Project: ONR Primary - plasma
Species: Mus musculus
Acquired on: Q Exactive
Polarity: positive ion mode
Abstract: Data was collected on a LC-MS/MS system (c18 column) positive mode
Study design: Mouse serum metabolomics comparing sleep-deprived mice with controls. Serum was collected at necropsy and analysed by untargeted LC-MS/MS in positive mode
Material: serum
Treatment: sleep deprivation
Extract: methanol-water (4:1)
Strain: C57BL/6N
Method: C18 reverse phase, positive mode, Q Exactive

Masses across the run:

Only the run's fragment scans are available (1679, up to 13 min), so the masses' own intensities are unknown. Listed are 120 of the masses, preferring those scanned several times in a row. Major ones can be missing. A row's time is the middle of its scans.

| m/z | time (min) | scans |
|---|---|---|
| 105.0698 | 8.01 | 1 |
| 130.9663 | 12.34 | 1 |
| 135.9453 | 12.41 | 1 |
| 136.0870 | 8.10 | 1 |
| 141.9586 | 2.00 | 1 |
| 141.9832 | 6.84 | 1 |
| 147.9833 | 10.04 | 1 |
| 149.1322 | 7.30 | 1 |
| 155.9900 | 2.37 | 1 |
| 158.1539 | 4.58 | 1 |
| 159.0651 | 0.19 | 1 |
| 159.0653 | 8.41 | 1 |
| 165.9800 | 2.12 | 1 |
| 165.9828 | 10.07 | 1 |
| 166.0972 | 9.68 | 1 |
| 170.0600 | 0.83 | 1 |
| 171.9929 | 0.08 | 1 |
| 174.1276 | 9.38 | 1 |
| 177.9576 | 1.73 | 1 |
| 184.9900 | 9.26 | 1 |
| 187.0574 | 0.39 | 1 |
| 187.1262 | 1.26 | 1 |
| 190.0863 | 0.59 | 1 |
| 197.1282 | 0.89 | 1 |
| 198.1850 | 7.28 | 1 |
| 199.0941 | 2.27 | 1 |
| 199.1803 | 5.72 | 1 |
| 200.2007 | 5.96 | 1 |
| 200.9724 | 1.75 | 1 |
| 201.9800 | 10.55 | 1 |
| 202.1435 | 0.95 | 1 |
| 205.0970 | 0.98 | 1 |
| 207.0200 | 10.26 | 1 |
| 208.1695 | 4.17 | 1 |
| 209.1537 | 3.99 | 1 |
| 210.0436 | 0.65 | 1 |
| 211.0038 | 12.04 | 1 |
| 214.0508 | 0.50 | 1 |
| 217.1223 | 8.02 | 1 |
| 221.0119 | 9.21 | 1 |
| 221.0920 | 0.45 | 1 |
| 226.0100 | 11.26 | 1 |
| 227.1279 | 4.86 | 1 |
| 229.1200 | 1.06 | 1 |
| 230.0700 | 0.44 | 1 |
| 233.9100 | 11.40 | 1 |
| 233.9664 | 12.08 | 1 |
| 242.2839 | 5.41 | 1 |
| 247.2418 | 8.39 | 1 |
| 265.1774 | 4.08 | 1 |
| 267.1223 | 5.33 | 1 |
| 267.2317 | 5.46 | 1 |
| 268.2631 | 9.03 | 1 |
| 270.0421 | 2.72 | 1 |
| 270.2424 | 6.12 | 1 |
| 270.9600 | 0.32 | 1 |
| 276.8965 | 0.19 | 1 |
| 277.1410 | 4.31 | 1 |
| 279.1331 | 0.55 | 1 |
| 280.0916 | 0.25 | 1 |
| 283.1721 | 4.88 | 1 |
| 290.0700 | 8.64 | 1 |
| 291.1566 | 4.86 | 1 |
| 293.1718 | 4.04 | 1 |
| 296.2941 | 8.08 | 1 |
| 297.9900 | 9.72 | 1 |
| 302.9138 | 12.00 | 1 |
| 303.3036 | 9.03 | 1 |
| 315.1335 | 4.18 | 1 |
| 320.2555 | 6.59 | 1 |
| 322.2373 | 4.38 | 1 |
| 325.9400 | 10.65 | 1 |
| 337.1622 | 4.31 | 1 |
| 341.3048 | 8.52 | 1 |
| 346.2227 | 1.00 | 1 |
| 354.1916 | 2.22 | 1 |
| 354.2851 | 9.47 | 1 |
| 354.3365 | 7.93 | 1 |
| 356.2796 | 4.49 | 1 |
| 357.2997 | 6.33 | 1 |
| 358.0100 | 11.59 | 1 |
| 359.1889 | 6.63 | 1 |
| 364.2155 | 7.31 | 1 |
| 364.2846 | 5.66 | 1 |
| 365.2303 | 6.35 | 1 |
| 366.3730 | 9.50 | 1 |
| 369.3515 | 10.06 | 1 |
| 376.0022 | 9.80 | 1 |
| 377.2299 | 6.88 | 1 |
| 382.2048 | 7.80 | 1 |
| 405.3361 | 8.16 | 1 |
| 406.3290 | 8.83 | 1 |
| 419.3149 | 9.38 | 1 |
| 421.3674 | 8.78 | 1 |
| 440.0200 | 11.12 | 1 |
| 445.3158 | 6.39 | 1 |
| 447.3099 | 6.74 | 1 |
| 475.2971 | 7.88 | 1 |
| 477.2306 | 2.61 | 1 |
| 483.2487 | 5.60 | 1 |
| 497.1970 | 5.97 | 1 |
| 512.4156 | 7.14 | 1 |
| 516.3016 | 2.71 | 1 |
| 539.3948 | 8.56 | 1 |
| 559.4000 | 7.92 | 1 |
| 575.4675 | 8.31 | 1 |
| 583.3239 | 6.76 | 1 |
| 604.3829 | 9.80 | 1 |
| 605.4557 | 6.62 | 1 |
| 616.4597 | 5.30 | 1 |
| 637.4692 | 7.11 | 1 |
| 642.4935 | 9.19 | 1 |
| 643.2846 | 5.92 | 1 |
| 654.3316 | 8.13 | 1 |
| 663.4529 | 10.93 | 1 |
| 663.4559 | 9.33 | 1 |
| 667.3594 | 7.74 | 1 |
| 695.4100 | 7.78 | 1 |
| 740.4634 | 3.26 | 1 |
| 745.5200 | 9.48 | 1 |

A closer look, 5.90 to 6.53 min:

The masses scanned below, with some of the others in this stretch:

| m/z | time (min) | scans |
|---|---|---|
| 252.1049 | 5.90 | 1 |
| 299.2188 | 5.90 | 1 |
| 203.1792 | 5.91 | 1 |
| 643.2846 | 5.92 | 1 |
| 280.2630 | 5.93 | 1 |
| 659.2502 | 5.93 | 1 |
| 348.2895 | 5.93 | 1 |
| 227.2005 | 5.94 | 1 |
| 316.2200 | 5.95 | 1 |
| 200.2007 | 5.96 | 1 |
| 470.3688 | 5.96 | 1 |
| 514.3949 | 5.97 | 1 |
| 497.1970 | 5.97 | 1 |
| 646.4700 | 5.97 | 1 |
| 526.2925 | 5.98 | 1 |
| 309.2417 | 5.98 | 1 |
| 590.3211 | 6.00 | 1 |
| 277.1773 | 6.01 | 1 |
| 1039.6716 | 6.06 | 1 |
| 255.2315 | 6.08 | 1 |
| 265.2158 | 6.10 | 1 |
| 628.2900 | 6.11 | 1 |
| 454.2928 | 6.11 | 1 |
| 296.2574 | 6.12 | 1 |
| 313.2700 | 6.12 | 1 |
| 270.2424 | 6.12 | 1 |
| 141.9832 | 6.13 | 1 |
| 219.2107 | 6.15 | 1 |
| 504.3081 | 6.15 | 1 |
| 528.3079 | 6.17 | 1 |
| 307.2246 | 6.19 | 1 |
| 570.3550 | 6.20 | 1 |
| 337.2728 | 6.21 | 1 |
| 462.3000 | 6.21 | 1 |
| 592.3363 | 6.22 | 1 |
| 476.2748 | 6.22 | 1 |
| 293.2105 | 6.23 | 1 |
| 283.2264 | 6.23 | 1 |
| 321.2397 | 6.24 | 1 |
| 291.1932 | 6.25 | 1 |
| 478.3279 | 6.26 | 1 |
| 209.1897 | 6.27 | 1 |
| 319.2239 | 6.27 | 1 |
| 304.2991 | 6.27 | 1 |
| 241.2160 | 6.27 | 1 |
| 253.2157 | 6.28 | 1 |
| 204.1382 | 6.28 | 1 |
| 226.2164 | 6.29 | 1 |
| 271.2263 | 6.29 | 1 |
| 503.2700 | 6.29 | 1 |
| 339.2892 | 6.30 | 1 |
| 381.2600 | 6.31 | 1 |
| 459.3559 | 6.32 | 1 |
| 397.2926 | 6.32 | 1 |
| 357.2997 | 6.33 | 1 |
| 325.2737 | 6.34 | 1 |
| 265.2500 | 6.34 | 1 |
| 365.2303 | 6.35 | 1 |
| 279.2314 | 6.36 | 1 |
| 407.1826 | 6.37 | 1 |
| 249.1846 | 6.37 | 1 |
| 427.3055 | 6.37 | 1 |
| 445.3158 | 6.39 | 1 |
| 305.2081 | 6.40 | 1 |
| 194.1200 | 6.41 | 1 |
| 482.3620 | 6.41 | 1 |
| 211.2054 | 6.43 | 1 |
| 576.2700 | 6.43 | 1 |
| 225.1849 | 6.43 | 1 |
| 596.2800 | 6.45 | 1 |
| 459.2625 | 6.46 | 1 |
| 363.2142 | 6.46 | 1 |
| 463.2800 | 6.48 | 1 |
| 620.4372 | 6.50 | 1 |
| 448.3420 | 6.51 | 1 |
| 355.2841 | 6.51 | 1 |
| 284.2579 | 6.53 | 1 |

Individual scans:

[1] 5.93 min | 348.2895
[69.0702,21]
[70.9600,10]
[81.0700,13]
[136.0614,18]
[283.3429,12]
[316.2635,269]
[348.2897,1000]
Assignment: Ion formula C22H38NO2+; adduct and structure open. (p = 1.00).
Peaks: 348.2897 precursor; 316.2635 C21H34NO+ loss of CH4O; 81.0700 C6H9+; 69.0702 C5H9+

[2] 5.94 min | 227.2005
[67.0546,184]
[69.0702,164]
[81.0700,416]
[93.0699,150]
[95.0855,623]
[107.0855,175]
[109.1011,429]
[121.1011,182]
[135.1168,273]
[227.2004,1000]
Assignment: C14H27O2+; most likely C14H26O2 as [M+H]+. No structure assigned. (p = 0.89).
Ranked candidates for C14H26O2 [M+H]+: 0.06 oxacyclopentadecan-8-one, O=C1CCCCCCCOCCCCCC1; 0.05 14-hydroxytetradec-9-en-2-one, CC(=O)CCCCCCC=CCCCCO; 0.04 tetradeca-5,9-diene-1,14-diol, OCCCCC=CCCC=CCCCCO; 0.85 not listed
Peaks: 227.2004 precursor; 121.1011 C9H13+; 109.1011 C8H13+; 107.0855 C8H11+; 95.0855 C7H11+; 93.0699 C7H9+; 81.0700 C6H9+; 69.0702 C5H9+; 67.0546 C5H7+

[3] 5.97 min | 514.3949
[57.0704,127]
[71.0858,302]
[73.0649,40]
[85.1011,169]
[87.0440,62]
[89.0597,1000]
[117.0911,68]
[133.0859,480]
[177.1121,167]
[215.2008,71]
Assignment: C25H56NO9+; most likely C25H52O9 as [M+NH4]+. No structure assigned. (p = 0.96). Class: Organooxygen compounds.
Ranked candidates for C25H52O9 [M+NH4]+: 0.46 CCCCCCCCCOCCOCCOCCOCCOCCOCCOCCOCCO; 0.03 CC(C)CCCCCCOCCOCCOCCOCCOCCOCCOCCOCCO (in silico); 0.51 not listed
Peaks: 215.2008 C13H27O2+; 177.1121 C8H17O4+; 133.0859 C6H13O3+; 117.0911 C6H13O2+; 89.0597 C4H9O2+; 87.0440 C4H7O2+; 85.1011 C6H13+; 73.0649 C4H9O+; 71.0858 C5H11+; 57.0704 C4H9+

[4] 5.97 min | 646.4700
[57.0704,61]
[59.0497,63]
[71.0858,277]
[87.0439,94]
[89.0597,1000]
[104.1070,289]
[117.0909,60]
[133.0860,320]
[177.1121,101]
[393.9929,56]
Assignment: Ion formula C31H68NO12+; adduct and structure open. (p = 1.00). Class: Organooxygen compounds.
Peaks: 177.1121 C8H17O4+; 133.0860 C6H13O3+; 117.0909 C6H13O2+; 89.0597 C4H9O2+; 87.0439 C4H7O2+; 71.0858 C5H11+; 59.0497 C3H7O+; 57.0704 C4H9+

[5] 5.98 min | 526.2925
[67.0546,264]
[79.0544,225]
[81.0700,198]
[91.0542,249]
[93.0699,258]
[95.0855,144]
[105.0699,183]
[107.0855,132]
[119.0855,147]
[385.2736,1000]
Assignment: Level 3: LPE 22:6 | C27H44NO7P | [M+H]+.
Peaks: 385.2736 C25H37O3+; 119.0855 C9H11+; 107.0855 C8H11+; 105.0699 C8H9+; 95.0855 C7H11+; 93.0699 C7H9+; 91.0542 C7H7+; 81.0700 C6H9+; 79.0544 C6H7+; 67.0546 C5H7+

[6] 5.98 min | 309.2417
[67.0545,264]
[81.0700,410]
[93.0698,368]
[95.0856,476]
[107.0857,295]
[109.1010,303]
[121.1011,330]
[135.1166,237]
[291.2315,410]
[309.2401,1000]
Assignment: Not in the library, but it fragments like FA 18:2;O offset by +12.0000 = +C. Formula C19H32O3, [M+H]+. Treat the relationship as a lead only.
Peaks: 309.2401 precursor; 291.2315 C19H31O2+ loss of H2O; 135.1166 C10H15+; 121.1011 C9H13+; 109.1010 C8H13+; 107.0857 C8H11+; 95.0856 C7H11+; 93.0698 C7H9+; 81.0700 C6H9+; 67.0545 C5H7+

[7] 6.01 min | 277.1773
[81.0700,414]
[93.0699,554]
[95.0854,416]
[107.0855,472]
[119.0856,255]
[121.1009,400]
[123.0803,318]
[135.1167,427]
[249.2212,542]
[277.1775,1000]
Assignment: Best ion formula, uncertain: C15H26NaO3+. Another ion of the same compound would help confirm this. (p = 0.68).
Peaks: 277.1775 precursor; 135.1167 C10H15+; 123.0803 C8H11O+; 121.1009 C9H13+; 119.0856 C9H11+; 107.0855 C8H11+; 95.0854 C7H11+; 93.0699 C7H9+; 81.0700 C6H9+

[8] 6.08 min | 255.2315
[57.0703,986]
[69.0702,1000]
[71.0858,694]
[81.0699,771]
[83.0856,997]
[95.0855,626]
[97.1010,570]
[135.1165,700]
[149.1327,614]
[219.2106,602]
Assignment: Ion formula C16H31O2+; adduct and structure open. (p = 1.00). Class: Fatty Acyls.
Peaks: 219.2106 C16H27+ loss of 2 H2O; 135.1165 C10H15+; 97.1010 C7H13+; 95.0855 C7H11+; 83.0856 C6H11+; 81.0699 C6H9+; 71.0858 C5H11+; 69.0702 C5H9+; 57.0703 C4H9+

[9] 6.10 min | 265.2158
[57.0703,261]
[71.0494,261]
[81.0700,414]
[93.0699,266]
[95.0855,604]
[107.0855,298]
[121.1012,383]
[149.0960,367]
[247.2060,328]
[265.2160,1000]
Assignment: Ion formula C17H29O2+; adduct and structure open. (p = 1.00).
Peaks: 265.2160 precursor; 247.2060 C17H27O+ loss of H2O; 149.0960 C10H13O+; 121.1012 C9H13+; 107.0855 C8H11+; 95.0855 C7H11+; 93.0699 C7H9+; 81.0700 C6H9+; 71.0494 C4H7O+; 57.0703 C4H9+

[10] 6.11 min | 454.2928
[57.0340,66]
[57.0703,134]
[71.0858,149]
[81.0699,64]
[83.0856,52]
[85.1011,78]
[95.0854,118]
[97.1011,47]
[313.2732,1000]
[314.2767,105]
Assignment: Lipid: LPE 16:0 (C21H44NO7P, [M+H]+).
Peaks: 313.2732 C19H37O3+; 97.1011 C7H13+; 95.0854 C7H11+; 85.1011 C6H13+; 83.0856 C6H11+; 81.0699 C6H9+; 71.0858 C5H11+; 57.0703 C4H9+; 57.0340 C3H5O+

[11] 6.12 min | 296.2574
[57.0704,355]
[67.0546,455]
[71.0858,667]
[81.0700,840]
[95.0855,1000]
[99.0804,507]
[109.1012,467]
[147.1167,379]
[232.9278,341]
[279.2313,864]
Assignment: Ion formula C18H34NO2+; adduct and structure open. (p = 1.00). Class: Fatty Acyls.
Peaks: 279.2313 C18H31O2+ loss of NH3; 147.1167 C11H15+; 109.1012 C8H13+; 99.0804 C6H11O+; 95.0855 C7H11+; 81.0700 C6H9+; 71.0858 C5H11+; 67.0546 C5H7+; 57.0704 C4H9+

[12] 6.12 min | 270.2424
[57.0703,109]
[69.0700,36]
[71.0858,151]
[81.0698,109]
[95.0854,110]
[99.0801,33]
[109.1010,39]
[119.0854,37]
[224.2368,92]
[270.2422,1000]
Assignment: Ion formula C16H32NO2+; adduct and structure open. (p = 0.95).
Peaks: 270.2422 precursor; 224.2368 C15H30N+ loss of CH2O2; 119.0854 C9H11+; 109.1010 C8H13+; 99.0801 C6H11O+; 95.0854 C7H11+; 81.0698 C6H9+; 71.0858 C5H11+; 69.0700 C5H9+; 57.0703 C4H9+

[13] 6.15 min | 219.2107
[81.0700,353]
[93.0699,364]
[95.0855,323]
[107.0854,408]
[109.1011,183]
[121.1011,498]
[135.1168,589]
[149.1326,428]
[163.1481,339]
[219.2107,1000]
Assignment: Ion formula C16H27+; adduct and structure open. (p = 1.00).
Peaks: 219.2107 precursor; 163.1481 C12H19+ loss of C4H8; 149.1326 C11H17+ loss of C5H10; 135.1168 C10H15+ loss of C6H12; 121.1011 C9H13+ loss of C7H14; 109.1011 C8H13+; 107.0854 C8H11+; 95.0855 C7H11+; 93.0699 C7H9+; 81.0700 C6H9+

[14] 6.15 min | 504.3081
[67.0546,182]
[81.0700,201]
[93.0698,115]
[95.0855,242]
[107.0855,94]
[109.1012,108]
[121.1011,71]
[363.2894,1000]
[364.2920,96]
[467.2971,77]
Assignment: Level 3: LPE 20:3 | C25H46NO7P | [M+H]+.
Peaks: 363.2894 C23H39O3+; 121.1011 C9H13+; 109.1012 C8H13+; 107.0855 C8H11+; 95.0855 C7H11+; 93.0698 C7H9+; 81.0700 C6H9+; 67.0546 C5H7+

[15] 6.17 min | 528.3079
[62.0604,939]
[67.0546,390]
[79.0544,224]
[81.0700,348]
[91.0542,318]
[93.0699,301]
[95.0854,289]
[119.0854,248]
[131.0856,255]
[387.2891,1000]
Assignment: lysophosphatidylethanolamine; LPE 22:5; C27H46NO7P; [M+H]+.
Peaks: 387.2891 C25H39O3+; 131.0856 C10H11+; 119.0854 C9H11+; 95.0854 C7H11+; 93.0699 C7H9+; 91.0542 C7H7+; 81.0700 C6H9+; 79.0544 C6H7+; 67.0546 C5H7+; 62.0604 C2H8NO+

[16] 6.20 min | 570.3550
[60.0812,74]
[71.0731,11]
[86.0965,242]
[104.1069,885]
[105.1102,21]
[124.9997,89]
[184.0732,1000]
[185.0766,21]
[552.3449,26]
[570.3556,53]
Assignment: [M+H]+ of LPC 22:5, C30H52NO7P (rule-based lipid annotation).
Peaks: 570.3556 precursor; 184.0732 C5H15NO4P+; 124.9997 C2H6O4P+; 104.1069 C5H14NO+; 86.0965 C5H12N+; 60.0812 C3H10N+

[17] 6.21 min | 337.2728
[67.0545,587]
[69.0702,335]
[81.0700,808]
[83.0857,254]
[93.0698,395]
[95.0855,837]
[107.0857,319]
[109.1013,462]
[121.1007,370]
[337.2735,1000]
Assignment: Ion formula C21H37O3+; adduct and structure open. May be an in-source fragment. (p = 1.00).
Peaks: 337.2735 precursor; 121.1007 C9H13+; 109.1013 C8H13+; 107.0857 C8H11+; 95.0855 C7H11+; 93.0698 C7H9+; 83.0857 C6H11+; 81.0700 C6H9+; 69.0702 C5H9+; 67.0545 C5H7+

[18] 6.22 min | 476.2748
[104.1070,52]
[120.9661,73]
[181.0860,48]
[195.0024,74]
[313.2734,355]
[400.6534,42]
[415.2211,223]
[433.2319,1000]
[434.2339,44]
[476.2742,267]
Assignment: LPE 16:0, C21H44NO7P, [M+Na]+ (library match).
Peaks: 476.2742 precursor; 433.2319 C19H39NaO7P+ loss of C2H5N; 415.2211 C19H37NaO6P+ loss of C2H7NO; 313.2734 C19H37O3+; 195.0024 C3H9NaO6P+

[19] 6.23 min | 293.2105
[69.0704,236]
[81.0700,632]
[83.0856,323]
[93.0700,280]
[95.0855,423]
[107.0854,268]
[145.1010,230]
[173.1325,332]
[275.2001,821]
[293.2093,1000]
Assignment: C18H32O5, seen as [M+H-2H2O]+: FA 18:2;O3.
Peaks: 293.2093 precursor; 275.2001 C18H27O2+ loss of H2O; 173.1325 C13H17+; 145.1010 C11H13+; 107.0854 C8H11+; 95.0855 C7H11+; 93.0700 C7H9+; 83.0856 C6H11+; 81.0700 C6H9+; 69.0704 C5H9+

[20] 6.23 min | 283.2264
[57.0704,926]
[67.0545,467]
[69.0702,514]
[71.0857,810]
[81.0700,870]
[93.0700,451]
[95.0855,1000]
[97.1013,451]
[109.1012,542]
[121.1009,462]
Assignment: Ion formula C17H31O3+; adduct and structure open. (p = 0.99).
Peaks: 121.1009 C9H13+; 109.1012 C8H13+; 97.1013 C7H13+; 95.0855 C7H11+; 93.0700 C7H9+; 81.0700 C6H9+; 71.0857 C5H11+; 69.0702 C5H9+; 67.0545 C5H7+; 57.0704 C4H9+

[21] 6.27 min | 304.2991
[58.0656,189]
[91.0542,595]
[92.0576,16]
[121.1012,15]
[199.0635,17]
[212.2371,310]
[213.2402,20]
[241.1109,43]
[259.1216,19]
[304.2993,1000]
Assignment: [M]+ of C21H38N: Benzododecinium, CCCCCCCCCCCC[N+](C)(C)Cc1ccccc1, or an isomer much like it. (p = 0.95). Class: Benzene and substituted derivatives.
Peaks: 304.2993 precursor; 212.2371 C14H30N+ loss of C7H8; 91.0542 C7H7+; 58.0656 C3H8N+

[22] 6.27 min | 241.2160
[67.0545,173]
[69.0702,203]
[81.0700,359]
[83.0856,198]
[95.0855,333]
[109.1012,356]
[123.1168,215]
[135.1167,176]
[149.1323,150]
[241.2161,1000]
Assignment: Ion formula C15H29O2+; adduct and structure open. (p = 0.99).
Peaks: 241.2161 precursor; 123.1168 C9H15+; 109.1012 C8H13+; 95.0855 C7H11+; 83.0856 C6H11+; 81.0700 C6H9+; 69.0702 C5H9+; 67.0545 C5H7+

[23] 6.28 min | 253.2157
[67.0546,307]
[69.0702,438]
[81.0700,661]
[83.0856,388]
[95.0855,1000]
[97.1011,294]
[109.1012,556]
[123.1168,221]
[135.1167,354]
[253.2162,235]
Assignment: Ion formula C16H29O2+; adduct and structure open. (p = 1.00). Class: Fatty Acyls.
Peaks: 253.2162 precursor; 135.1167 C10H15+; 123.1168 C9H15+; 109.1012 C8H13+; 97.1011 C7H13+; 95.0855 C7H11+; 83.0856 C6H11+; 81.0700 C6H9+; 69.0702 C5H9+; 67.0546 C5H7+

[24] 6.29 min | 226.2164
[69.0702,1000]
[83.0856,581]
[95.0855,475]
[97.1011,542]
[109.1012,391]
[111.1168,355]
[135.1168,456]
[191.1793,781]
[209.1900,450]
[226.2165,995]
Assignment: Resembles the [M+H]+ spectrum of FA 18:1 amide (m/z 282.2791); the precursor differs by -C4H8. So [M+H]+ of C14H27NO. Most simply C4H8 fewer (shorter chain), position undetermined.
Peaks: 226.2165 precursor; 209.1900 C14H25O+ loss of NH3; 191.1793 C14H23+ loss of H2O + NH3; 111.1168 C8H15+; 109.1012 C8H13+; 97.1011 C7H13+; 95.0855 C7H11+; 83.0856 C6H11+; 69.0702 C5H9+

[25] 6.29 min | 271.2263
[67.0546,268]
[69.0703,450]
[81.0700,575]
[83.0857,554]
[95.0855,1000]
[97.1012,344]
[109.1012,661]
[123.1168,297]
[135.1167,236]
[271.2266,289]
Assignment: Ion formula C16H31O3+; adduct and structure open. (p = 1.00). Class: Fatty Acyls.
Peaks: 271.2266 precursor; 135.1167 C10H15+; 123.1168 C9H15+; 109.1012 C8H13+; 97.1012 C7H13+; 95.0855 C7H11+; 83.0857 C6H11+; 81.0700 C6H9+; 69.0703 C5H9+; 67.0546 C5H7+

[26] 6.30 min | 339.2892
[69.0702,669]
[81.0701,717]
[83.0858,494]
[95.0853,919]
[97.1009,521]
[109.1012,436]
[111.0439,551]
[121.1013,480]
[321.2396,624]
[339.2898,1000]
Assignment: Ion formula C21H39O3+; adduct and structure open. (p = 1.00). Class: Glycerolipids.
Peaks: 339.2898 precursor; 121.1013 C9H13+; 111.0439 C6H7O2+; 109.1012 C8H13+; 97.1009 C7H13+; 95.0853 C7H11+; 83.0858 C6H11+; 81.0701 C6H9+; 69.0702 C5H9+

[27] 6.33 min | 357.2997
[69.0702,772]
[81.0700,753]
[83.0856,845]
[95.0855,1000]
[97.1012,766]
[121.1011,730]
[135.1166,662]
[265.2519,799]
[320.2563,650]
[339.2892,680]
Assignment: Lipid MG 18:1 (C21H40O4, [M+H]+); chains and positions are not fixed. (p = 0.96).
Peaks: 339.2892 C21H39O3+ loss of H2O; 265.2519 C18H33O+ loss of C3H8O3; 135.1166 C10H15+; 121.1011 C9H13+; 97.1012 C7H13+; 95.0855 C7H11+; 83.0856 C6H11+; 81.0700 C6H9+; 69.0702 C5H9+

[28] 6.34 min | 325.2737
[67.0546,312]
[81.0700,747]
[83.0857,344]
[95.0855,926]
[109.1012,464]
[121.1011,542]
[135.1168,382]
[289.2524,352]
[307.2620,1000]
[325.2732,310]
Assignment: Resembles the [M+H-H2O]+ spectrum of FA 16:1 (m/z 237.2213); the precursor differs by +C4H8O2. Ion formula C20H37O3+. The formula is firmer than the structure.
Peaks: 325.2732 precursor; 307.2620 C20H35O2+ loss of H2O; 135.1168 C10H15+; 121.1011 C9H13+; 109.1012 C8H13+; 95.0855 C7H11+; 83.0857 C6H11+; 81.0700 C6H9+; 67.0546 C5H7+

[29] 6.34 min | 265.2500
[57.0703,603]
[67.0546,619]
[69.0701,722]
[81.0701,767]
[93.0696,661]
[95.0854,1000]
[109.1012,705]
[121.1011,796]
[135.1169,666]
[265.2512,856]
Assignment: Formula candidates: C16H34NaO+ 0.16. Low-mass fragments fit 57.0703 C4H9+.

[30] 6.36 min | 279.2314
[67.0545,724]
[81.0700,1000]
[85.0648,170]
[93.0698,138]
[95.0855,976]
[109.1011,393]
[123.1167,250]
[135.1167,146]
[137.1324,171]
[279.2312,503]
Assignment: Ion formula C18H31O2+; adduct and structure open. (p = 1.00).
Peaks: 279.2312 precursor; 137.1324 C10H17+; 135.1167 C10H15+; 123.1167 C9H15+; 109.1011 C8H13+; 95.0855 C7H11+; 93.0698 C7H9+; 85.0648 C5H9O+; 81.0700 C6H9+; 67.0545 C5H7+

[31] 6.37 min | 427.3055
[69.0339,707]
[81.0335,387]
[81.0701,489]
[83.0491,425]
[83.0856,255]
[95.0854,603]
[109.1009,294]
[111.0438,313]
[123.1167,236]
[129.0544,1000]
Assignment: Ion formula C24H43O6+; adduct and structure open. (p = 0.96). Class: Fatty Acyls.
Ranked candidates: 0.09 CCCCCC=CCC=CCCCCCCCC(=O)OC(CO)C1OCC(O)C1O as [M+H]+; 0.04 CCCCCCC(O)CC=CCCCCCCCC(=O)OC(CO)C1OCC(O)C1O as [M+H-H2O]+; 0.87 not listed
Peaks: 129.0544 C6H9O3+; 123.1167 C9H15+; 111.0438 C6H7O2+; 109.1009 C8H13+; 95.0854 C7H11+; 83.0856 C6H11+; 83.0491 C5H7O+; 81.0701 C6H9+; 81.0335 C5H5O+; 69.0339 C4H5O+

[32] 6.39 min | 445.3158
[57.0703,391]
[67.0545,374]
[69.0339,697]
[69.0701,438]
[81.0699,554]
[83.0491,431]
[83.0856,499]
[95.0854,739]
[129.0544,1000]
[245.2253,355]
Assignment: Ion formula C24H45O7+; adduct and structure open. (p = 0.91).
Peaks: 129.0544 C6H9O3+; 95.0854 C7H11+; 83.0856 C6H11+; 83.0491 C5H7O+; 81.0699 C6H9+; 69.0701 C5H9+; 69.0339 C4H5O+; 67.0545 C5H7+; 57.0703 C4H9+

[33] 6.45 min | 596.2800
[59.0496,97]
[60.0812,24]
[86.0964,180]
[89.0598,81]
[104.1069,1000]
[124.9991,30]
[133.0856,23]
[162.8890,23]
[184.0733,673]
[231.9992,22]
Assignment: Formula candidates: C24H48NNaO12P+ 0.54. If right, neutral C24H48NO12P, [M+Na]+. If C24H48NNaO12P+: fragments: 104.1069 C5H14NO+, 89.0598 C4H9O2+, 86.0964 C5H12N+, 59.0496 C3H7O+.

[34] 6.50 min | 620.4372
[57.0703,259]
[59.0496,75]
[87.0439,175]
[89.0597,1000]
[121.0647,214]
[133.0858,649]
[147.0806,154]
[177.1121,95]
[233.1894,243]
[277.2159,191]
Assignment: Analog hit: Nonoxynol-9 | CCCCCCCCCc1ccc(OCCOCCOCCOCCOCCOCCOCCOCCOCCO)cc1 | [M+NH4]+ | delta -14.0157 | -CH2. That gives C32H58O10 ([M+NH4]+). Probably one CH2 fewer (demethylated form or lower homolog); the site is not known. The link is tentative.
Peaks: 277.2159 C18H29O2+; 233.1894 C16H25O+; 177.1121 C8H17O4+; 147.0806 C10H11O+; 133.0858 C6H13O3+; 121.0647 C8H9O+; 89.0597 C4H9O2+; 87.0439 C4H7O2+; 57.0703 C4H9+

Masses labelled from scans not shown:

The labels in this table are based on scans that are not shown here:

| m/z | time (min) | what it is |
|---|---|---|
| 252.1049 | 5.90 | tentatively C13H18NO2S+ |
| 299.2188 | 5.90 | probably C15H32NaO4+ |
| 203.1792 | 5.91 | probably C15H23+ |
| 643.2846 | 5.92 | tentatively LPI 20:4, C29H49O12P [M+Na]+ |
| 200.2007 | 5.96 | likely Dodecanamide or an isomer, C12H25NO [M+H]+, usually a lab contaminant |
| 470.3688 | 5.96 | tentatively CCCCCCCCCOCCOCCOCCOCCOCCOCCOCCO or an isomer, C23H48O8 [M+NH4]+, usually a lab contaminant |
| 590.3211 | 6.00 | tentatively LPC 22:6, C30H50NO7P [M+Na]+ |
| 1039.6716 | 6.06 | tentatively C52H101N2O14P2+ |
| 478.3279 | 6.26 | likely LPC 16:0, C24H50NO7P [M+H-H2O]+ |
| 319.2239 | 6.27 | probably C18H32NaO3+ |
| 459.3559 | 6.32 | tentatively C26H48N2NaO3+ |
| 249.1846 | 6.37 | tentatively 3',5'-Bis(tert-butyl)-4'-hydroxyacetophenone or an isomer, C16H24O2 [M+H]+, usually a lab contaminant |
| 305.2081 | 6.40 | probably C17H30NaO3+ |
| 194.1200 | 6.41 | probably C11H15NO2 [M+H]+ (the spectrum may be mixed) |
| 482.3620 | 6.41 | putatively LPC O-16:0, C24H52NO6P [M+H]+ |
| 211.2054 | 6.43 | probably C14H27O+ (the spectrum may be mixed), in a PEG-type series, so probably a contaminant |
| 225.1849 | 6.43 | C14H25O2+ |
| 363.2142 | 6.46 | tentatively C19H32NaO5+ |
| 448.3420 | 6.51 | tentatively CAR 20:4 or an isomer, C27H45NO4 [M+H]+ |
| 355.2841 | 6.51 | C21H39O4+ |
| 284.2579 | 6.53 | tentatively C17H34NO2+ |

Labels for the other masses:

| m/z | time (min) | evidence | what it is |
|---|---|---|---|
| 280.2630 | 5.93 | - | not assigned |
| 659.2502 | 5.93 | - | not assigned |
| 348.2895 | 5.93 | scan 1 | C22H38NO2+ |
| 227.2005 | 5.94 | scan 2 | probably C14H26O2 [M+H]+ |
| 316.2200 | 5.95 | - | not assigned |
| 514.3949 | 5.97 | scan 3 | probably C25H52O9 [M+NH4]+ |
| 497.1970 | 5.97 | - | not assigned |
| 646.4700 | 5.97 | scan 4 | C31H68NO12+ |
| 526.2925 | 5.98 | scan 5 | LPE 22:6, C27H44NO7P [M+H]+ |
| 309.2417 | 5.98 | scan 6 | probably C19H32O3 [M+H]+ |
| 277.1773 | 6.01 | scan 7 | tentatively C15H26NaO3+ |
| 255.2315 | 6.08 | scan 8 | C16H31O2+, in a PEG-type series, so probably a contaminant |
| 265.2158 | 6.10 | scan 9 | C17H29O2+ |
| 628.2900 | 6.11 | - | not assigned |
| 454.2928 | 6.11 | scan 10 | LPE 16:0, C21H44NO7P [M+H]+ |
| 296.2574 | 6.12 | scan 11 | C18H34NO2+ |
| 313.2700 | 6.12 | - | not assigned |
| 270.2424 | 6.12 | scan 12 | C16H32NO2+ |
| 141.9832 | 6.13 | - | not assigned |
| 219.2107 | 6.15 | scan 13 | C16H27+ |
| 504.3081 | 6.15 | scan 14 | LPE 20:3, C25H46NO7P [M+H]+ |
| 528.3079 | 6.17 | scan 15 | LPE 22:5, C27H46NO7P [M+H]+ |
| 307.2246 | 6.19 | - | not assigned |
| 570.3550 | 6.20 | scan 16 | LPC 22:5, C30H52NO7P [M+H]+ |
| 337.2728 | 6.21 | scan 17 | C21H37O3+ |
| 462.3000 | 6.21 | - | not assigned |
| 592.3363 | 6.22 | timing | probably [M+Na]+ of the molecule that gives 570.3550 (LPC 22:5) |
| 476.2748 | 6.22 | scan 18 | putatively LPE 16:0, C21H44NO7P [M+Na]+ |
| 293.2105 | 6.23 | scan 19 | putatively FA 18:2;O3, C18H32O5 [M+H-2H2O]+ |
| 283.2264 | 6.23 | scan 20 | C17H31O3+ |
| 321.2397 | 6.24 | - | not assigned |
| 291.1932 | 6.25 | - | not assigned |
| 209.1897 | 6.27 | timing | probably [M+H-NH3]+ of the molecule that gives 226.2164 (C14H27NO) |
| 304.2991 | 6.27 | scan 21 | Benzododecinium or an isomer, C21H38N [M]+, usually a lab contaminant |
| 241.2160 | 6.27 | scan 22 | C15H29O2+ |
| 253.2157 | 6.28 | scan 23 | C16H29O2+ |
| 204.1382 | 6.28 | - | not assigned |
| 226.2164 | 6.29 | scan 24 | probably C14H27NO [M+H]+ |
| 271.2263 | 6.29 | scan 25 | C16H31O3+ |
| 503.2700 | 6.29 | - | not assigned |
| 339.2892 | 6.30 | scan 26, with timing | probably [M+H-H2O]+ of the molecule that gives 357.2997 (MG 18:1) |
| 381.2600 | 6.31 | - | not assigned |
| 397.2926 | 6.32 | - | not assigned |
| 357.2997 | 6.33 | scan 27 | MG 18:1, C21H40O4 [M+H]+ |
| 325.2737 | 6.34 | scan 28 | C20H37O3+ |
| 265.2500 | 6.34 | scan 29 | not assigned |
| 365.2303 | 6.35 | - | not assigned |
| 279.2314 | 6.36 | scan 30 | C18H31O2+ |
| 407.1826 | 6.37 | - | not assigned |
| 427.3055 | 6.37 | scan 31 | C24H43O6+ |
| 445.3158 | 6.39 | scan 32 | C24H45O7+ |
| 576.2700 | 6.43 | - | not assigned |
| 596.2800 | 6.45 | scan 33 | not assigned |
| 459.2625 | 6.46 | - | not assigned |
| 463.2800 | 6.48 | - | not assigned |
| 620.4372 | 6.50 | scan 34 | probably C32H58O10 [M+NH4]+ |

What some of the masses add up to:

- At 6.20 min, 2 masses probably come from one molecule, LPC 22:5 (C30H52NO7P): 570.3550 [M+H]+ and 592.3363 [M+Na]+.
- At 6.29 min, 2 masses probably come from one molecule, C14H27NO: 226.2164 [M+H]+ and 209.1897 [M+H-NH3]+.
- At 6.33 min, 2 masses probably come from one molecule, MG 18:1 (C21H40O4): 357.2997 [M+H]+ and 339.2892 [M+H-H2O]+.